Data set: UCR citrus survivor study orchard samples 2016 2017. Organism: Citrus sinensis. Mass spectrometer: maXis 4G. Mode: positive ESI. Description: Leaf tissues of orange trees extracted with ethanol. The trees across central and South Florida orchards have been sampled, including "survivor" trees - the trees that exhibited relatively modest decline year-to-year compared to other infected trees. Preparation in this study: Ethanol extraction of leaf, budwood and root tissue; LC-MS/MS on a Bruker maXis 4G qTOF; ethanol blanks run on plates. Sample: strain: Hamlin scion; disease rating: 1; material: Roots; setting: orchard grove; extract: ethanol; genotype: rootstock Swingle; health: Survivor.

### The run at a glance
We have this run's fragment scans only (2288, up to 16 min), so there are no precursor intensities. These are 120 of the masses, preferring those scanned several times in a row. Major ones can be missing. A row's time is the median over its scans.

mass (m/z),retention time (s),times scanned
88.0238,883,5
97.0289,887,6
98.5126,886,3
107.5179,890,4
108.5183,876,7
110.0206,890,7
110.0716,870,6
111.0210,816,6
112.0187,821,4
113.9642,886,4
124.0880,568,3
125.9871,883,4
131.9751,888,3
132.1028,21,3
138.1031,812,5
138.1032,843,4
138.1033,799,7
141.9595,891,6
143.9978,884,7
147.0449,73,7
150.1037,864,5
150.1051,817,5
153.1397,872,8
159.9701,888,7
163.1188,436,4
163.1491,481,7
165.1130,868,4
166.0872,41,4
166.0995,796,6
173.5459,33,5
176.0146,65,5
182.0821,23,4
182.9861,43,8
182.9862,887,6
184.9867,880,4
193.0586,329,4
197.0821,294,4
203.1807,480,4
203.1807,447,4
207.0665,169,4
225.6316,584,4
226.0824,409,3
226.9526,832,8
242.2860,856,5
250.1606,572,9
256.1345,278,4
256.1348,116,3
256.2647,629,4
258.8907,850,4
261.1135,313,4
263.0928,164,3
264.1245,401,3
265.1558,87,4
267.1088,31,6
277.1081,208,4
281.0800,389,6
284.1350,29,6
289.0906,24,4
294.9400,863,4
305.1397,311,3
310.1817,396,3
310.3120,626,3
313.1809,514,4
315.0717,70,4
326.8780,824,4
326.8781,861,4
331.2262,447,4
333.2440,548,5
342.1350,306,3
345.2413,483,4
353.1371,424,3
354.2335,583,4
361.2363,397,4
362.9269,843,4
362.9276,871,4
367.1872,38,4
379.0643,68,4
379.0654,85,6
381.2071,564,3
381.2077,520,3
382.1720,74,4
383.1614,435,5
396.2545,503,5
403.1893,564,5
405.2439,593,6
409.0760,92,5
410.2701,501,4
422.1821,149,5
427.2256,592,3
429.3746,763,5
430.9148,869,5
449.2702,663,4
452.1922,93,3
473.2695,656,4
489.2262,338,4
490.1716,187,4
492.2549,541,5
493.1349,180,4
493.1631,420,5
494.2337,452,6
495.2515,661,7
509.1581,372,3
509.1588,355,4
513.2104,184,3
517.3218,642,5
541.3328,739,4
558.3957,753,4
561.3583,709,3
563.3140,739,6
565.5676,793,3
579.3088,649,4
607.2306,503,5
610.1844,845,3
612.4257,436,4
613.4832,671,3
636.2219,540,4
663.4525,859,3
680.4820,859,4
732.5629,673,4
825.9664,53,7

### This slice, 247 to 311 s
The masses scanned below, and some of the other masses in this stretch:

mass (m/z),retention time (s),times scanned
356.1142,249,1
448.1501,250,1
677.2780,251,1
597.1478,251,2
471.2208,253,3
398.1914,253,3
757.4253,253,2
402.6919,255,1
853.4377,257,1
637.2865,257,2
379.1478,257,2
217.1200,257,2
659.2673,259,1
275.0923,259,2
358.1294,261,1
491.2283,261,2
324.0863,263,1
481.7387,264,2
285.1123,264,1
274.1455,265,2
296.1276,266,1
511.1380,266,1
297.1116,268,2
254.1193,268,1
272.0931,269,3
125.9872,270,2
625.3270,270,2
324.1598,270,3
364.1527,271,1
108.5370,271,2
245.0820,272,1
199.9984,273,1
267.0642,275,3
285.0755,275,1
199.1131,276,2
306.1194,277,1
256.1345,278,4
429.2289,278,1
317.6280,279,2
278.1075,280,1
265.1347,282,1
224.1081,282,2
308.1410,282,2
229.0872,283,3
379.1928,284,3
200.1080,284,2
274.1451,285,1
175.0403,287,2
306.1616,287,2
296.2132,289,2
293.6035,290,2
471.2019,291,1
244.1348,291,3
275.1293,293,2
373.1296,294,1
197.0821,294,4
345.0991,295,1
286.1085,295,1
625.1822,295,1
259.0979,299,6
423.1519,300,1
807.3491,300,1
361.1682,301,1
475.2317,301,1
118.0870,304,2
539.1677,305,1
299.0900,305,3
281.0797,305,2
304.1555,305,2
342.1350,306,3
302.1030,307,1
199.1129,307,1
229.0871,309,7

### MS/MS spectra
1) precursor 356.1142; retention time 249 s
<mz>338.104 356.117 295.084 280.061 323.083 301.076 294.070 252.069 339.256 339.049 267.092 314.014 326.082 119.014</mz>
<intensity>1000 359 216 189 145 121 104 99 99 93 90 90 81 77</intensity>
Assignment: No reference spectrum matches. Candidate ion formulas, none certain: C18H19N3O3P+, score 0.29; C19H19ClN3O2+, score 0.24. Neutral losses: H2O to 338.104.

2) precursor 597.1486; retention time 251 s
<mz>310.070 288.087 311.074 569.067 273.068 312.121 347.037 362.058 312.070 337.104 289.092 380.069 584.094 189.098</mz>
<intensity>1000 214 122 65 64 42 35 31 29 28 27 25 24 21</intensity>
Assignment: The ion is C30H26N2NaO10+. Estimated probability 0.96.
Peak formulas, by exact mass: m/z 288.087 C15H14NO5+

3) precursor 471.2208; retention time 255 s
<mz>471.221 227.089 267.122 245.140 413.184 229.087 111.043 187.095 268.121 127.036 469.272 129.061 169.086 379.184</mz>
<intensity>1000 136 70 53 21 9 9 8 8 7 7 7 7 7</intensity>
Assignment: Likely formula C21H36O10 ([M+Na]+, ion C21H36NaO10+). Estimated probability 0.95.
Peak formulas, by exact mass: m/z 111.043 C6H7O2+; m/z 127.036 C4H8NaO3+; m/z 169.086 C9H13O3+; m/z 229.087 C14H13O3+; m/z 245.140 C12H21O5+; m/z 471.221 precursor

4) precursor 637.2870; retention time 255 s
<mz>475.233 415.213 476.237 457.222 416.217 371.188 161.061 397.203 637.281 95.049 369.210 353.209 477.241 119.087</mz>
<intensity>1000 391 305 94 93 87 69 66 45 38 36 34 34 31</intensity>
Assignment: Likely formula C32H44O13 ([M+H]+, ion C32H45O13+). Estimated probability 0.93.
Peak formulas, by exact mass: m/z 415.213 C24H31O6+; m/z 457.222 C26H33O7+; m/z 475.233 C26H35O8+; m/z 637.281 precursor

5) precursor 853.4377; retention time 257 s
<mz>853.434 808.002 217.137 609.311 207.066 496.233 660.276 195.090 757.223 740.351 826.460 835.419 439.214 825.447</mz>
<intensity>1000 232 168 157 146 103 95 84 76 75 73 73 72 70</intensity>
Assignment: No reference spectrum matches. No confident formula. Neutral losses: CO to 825.447.

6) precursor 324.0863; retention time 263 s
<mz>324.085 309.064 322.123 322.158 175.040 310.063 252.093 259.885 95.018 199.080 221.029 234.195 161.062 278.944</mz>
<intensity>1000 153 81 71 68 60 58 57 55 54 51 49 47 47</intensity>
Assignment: Best ion formula, uncertain: C16H15NNaO5+. This ion alone may not settle the call.

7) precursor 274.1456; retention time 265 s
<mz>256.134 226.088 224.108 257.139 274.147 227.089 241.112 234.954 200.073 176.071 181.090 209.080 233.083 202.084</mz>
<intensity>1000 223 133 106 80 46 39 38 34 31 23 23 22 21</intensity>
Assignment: Likely formula C16H19NO3 ([M+H]+, ion C16H20NO3+). Estimated probability 0.97. Likely class: Quinolines and derivatives.
Structure candidates for C16H19NO3 [M+H]+, most likely first: 0.45 COc1c(C=CC(C)(C)O)c(=O)n(C)c2ccccc12; 0.55 none of these
Peak formulas, by exact mass: m/z 224.108 C15H14NO+; m/z 256.134 C16H18NO2+ (H2O lost)

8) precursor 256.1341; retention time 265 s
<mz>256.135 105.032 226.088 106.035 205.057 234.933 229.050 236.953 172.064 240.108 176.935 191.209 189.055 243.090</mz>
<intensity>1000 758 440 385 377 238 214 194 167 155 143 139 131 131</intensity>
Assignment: Best ion formula, uncertain: C16H18NO2+.

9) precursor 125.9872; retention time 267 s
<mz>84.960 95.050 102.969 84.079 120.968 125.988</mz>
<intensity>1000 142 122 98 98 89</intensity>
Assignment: Best ion formula, uncertain: C3H6Cl2N+. Estimated probability 0.51.
Structure candidates for C3H5Cl2N [M+H]+, most likely first: 0.28 1,2-dichlorocyclopropan-1-amine, NC1(Cl)CC1Cl; 0.72 none of these
Peak formulas, by exact mass: m/z 84.960 CH3Cl2+ (C2H3N lost); m/z 125.988 precursor

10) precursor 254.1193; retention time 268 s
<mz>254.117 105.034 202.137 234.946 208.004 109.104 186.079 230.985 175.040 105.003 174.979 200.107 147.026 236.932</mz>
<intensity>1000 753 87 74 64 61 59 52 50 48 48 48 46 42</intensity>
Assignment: The ion is C16H16NO2+. A better scan would help confirm this. Estimated probability 0.95.
Peak formulas, by exact mass: m/z 105.034 C7H5O+; m/z 200.107 C13H14NO+ (C3H2O lost); m/z 254.117 precursor

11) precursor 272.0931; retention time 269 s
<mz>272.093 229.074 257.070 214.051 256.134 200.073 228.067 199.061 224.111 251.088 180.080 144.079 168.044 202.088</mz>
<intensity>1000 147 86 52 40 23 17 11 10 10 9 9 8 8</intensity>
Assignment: Likely formula C15H13NO4 ([M+H]+, ion C15H14NO4+). Estimated probability 0.95.
Structure candidates for C15H13NO4 [M+H]+, most likely first: 0.06 Pummeline, COc1cc(O)c2c(=O)c3ccc(O)cc3n(C)c2c1; 0.04 1-hydroxy-3,7-dimethoxy-10H-acridin-9-one, COc1cc(O)c2c(=O)c3cc(OC)ccc3[nH]c2c1; 0.90 none of these
Peak formulas, by exact mass: m/z 144.079 C10H10N+; m/z 168.044 C11H6NO+; m/z 180.080 C13H10N+ (C2H4O4 lost); m/z 214.051 C12H8NO3+ (C3H6O lost); m/z 228.067 C13H10NO3+ (C2H4O lost); m/z 272.093 precursor

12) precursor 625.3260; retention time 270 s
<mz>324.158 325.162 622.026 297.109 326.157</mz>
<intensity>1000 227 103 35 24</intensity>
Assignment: Best ion formula, uncertain: C36H46N2NaO6+. Estimated probability 0.68.

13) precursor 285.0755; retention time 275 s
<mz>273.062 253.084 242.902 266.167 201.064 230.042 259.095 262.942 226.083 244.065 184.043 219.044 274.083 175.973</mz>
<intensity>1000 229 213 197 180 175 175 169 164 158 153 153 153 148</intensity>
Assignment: Best ion formula, uncertain: C16H13O5+. Some main peaks are unassigned, so the spectrum may be mixed.

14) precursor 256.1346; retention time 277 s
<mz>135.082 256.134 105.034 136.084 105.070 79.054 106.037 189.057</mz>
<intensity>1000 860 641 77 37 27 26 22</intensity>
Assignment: The ion is C16H18NO2+. Estimated probability 1.00. Likely class: Benzene and substituted derivatives.
Peak formulas, by exact mass: m/z 105.034 C7H5O+; m/z 135.082 C9H11O+; m/z 256.134 precursor

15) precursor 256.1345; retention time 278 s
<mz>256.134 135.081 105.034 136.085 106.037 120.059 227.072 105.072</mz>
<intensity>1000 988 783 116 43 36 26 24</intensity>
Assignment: The ion is C16H18NO2+. Estimated probability 1.00. Likely class: Benzene and substituted derivatives.
Peak formulas, by exact mass: m/z 105.034 C7H5O+; m/z 135.081 C9H11O+; m/z 256.134 precursor

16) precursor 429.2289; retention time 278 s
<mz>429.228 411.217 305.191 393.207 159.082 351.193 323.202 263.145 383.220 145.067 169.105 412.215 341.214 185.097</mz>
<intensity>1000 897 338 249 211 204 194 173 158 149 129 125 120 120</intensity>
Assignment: Best ion formula, uncertain: C25H33O6+. Estimated probability 0.66.
Peak formulas, by exact mass: m/z 185.097 C13H13O+; m/z 263.145 C19H19O+; m/z 305.191 C22H25O+; m/z 323.202 C22H27O2+; m/z 351.193 C23H27O3+ (C2H6O3 lost); m/z 383.220 C24H31O4+ (CH2O2 lost); m/z 393.207 C25H29O4+ (2 H2O lost); m/z 411.217 C25H31O5+ (H2O lost); m/z 429.228 precursor

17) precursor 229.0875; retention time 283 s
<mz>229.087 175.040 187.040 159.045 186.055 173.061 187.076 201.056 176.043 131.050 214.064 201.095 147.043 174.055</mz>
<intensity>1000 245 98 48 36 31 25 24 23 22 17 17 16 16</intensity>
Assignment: Likely formula C14H12O3 ([M+H]+, ion C14H13O3+). Estimated probability 0.94.
Structure candidates for C14H12O3 [M+H]+, most likely first: 0.19 Seselin, CC1(C)C=Cc2c(ccc3ccc(=O)oc23)O1; 0.11 Xanthyletin, CC1(C)C=Cc2cc3ccc(=O)oc3cc2O1; 0.70 none of these
Peak formulas, by exact mass: m/z 131.050 C9H7O+ (C5H6O2 lost); m/z 147.043 C9H7O2+ (C5H6O lost); m/z 159.045 C10H7O2+ (C4H6O lost); m/z 175.040 C10H7O3+ (C4H6 lost); m/z 187.040 C11H7O3+ (C3H6 lost); m/z 187.076 C12H11O2+ (C2H2O lost); m/z 229.087 precursor

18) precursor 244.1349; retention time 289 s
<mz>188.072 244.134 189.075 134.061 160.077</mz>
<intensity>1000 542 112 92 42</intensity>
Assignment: Likely formula C15H17NO2 ([M+H]+, ion C15H18NO2+). Estimated probability 0.99. Likely class: Quinolines and derivatives.
Structure candidates for C15H17NO2 [M+H]+, most likely first: 0.20 Cn1c(=O)c2c(c3ccccc31)OC(C)(C)CC2; 0.80 none of these
Peak formulas, by exact mass: m/z 134.061 C8H8NO+; m/z 188.072 C11H10NO2+ (C4H8 lost); m/z 244.134 precursor

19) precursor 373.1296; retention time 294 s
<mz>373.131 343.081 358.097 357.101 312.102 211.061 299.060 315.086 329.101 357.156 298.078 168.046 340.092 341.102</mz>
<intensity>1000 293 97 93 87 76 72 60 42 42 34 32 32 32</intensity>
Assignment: Likely formula C20H20O7 ([M+H]+, ion C20H21O7+). Estimated probability 0.79. Likely class: Flavonoids.
Peak formulas, by exact mass: m/z 211.061 C10H11O5+; m/z 315.086 C17H15O6+ (C3H6O lost); m/z 329.101 C18H17O6+ (C2H4O lost); m/z 341.102 C19H17O6+ (CH4O lost); m/z 343.081 C18H15O7+ (C2H6 lost); m/z 373.131 precursor

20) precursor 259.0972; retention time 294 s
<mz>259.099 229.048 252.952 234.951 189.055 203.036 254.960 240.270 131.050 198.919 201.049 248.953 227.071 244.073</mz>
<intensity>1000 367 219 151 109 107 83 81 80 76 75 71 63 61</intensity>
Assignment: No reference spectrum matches. No confident formula. Neutral losses: CH4O to 227.071, C4H8 to 203.036.

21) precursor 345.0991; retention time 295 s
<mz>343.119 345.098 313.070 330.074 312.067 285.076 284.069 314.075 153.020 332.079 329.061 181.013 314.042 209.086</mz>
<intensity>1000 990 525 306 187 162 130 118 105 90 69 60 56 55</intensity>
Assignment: The ion is C18H17O7+.

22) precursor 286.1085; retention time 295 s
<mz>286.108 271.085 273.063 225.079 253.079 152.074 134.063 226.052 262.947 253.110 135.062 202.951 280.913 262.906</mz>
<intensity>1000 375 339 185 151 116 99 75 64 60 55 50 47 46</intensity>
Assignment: Likely formula C16H15NO4 ([M+H]+, ion C16H16NO4+).

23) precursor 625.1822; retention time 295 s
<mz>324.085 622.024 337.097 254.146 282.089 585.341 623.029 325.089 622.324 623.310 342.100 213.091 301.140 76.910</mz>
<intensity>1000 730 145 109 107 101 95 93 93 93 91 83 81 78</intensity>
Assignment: The ion is C32H30N2NaO10+. A better scan would help confirm this. Estimated probability 0.95.
Peak formulas, by exact mass: m/z 213.091 C14H13O2+

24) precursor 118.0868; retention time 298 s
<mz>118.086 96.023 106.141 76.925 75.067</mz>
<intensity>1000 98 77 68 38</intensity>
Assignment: The ion is C5H12NO2+. A better scan would help confirm this.

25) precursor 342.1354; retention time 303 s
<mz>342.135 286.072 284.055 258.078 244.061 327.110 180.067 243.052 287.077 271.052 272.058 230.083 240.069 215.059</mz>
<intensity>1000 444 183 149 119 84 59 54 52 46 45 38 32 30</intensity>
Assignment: Likely formula C19H19NO5 ([M+H]+, ion C19H20NO5+). Estimated probability 0.96. Likely class: Quinolines and derivatives.
Peak formulas, by exact mass: m/z 230.083 C13H12NO3+; m/z 244.061 C13H10NO4+ (C6H10O lost); m/z 258.078 C14H12NO4+ (C5H8O lost); m/z 284.055 C15H10NO5+ (C4H10 lost); m/z 286.072 C15H12NO5+ (C4H8 lost); m/z 342.135 precursor

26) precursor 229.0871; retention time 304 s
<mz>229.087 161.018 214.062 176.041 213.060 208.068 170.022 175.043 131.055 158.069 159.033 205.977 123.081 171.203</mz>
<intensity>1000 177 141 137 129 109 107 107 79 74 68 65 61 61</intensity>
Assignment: The ion is C14H13O3+. A better scan would help confirm this.

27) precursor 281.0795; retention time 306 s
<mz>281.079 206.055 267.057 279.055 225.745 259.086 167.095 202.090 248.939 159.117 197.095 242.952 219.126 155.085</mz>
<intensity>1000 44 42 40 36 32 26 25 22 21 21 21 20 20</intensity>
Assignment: The ion is C15H14NaO4+. This ion alone may not settle the call.

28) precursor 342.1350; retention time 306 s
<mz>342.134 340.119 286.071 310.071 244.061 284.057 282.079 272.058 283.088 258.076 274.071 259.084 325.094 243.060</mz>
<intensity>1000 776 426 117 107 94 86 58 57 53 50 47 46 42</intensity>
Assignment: Best ion formula, uncertain: C19H20NO5+. A better scan would help confirm this.

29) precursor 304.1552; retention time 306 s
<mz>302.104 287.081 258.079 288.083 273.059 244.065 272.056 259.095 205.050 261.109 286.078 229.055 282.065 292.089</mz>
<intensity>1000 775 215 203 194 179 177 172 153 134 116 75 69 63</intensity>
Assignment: Best ion formula, uncertain: C17H22NO4+. A better scan would help confirm this. Some main peaks are unassigned, so the spectrum may be mixed.

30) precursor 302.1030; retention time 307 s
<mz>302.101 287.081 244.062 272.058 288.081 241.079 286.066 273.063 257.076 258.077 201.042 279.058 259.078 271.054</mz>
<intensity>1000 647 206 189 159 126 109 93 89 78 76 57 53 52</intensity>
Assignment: The ion is C16H16NO5+. A better scan would help confirm this.

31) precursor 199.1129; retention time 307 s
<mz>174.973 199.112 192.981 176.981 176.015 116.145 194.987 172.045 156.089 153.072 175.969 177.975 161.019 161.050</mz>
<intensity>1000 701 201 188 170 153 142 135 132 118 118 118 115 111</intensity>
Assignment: The ion is C14H15O+. A better scan would help confirm this. Some main peaks are unassigned, so the spectrum may be mixed.

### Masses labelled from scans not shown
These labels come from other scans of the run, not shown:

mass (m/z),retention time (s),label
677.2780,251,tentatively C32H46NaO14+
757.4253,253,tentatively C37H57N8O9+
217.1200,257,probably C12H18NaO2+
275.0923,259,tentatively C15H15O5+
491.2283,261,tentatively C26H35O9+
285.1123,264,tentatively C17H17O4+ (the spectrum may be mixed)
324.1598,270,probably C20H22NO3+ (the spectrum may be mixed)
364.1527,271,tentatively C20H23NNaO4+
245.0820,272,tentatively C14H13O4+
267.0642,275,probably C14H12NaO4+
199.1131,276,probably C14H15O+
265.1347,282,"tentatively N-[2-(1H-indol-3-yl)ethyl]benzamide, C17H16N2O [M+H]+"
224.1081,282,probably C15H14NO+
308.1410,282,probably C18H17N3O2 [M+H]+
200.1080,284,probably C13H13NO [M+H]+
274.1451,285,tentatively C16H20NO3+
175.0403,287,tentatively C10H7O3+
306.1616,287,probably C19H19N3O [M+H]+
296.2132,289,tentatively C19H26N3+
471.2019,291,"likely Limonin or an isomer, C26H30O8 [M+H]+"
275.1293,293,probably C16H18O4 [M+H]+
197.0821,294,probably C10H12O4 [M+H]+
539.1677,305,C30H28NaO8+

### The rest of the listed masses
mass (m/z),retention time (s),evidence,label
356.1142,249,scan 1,unknown
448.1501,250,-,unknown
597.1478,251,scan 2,C30H26N2NaO10+
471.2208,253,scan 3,probably C21H36O10 [M+Na]+
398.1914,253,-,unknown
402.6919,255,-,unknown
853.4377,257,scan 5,unknown
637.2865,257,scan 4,probably C32H44O13 [M+H]+
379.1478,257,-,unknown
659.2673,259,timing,probably [M+Na]+ of the molecule that gives 637.2865 (C32H44O13)
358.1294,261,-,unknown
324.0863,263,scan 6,tentatively C16H15NNaO5+
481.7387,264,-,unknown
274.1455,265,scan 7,probably C16H19NO3 [M+H]+
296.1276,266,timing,probably [M+Na]+ of the molecule that gives 274.1455 (C16H19NO3)
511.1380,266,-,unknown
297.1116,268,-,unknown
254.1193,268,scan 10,probably C16H16NO2+
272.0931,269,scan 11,probably C15H13NO4 [M+H]+
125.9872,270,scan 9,tentatively C3H6Cl2N+
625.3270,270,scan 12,tentatively C36H46N2NaO6+
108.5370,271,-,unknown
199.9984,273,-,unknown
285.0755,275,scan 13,tentatively C16H13O5+ (the spectrum may be mixed)
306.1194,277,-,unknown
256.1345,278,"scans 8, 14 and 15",tentatively C16H18NO2+
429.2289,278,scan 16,tentatively C25H33O6+
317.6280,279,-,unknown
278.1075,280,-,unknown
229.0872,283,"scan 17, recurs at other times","probably C14H12O3 [M+H]+ (perhaps background, or a peak's tail)"
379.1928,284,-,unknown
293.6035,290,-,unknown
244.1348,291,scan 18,probably C15H17NO2 [M+H]+
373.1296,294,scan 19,probably C20H20O7 [M+H]+
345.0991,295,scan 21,probably C18H17O7+
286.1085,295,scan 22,probably C16H15NO4 [M+H]+
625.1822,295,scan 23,probably C32H30N2NaO10+
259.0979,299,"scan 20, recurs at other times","unknown (perhaps background, or a peak's tail)"
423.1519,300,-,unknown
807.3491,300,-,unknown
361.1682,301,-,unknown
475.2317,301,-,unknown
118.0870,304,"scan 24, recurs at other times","probably C5H12NO2+ (perhaps background, or a peak's tail)"
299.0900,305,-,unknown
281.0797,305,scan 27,probably C15H14NaO4+
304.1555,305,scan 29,tentatively C17H22NO4+ (the spectrum may be mixed)
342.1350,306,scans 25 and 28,probably C19H19NO5 [M+H]+
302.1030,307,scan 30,probably C16H16NO5+
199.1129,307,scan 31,probably C14H15O+ (the spectrum may be mixed)
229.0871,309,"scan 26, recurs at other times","probably C14H13O3+ (perhaps background, or a peak's tail)"

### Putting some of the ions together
- At 257 s, 2 masses probably come from one molecule, C32H44O13: 637.2865 [M+H]+ and 659.2673 [M+Na]+.
- At 265 s, 2 masses probably come from one molecule, C16H19NO3: 274.1455 [M+H]+ and 296.1276 [M+Na]+.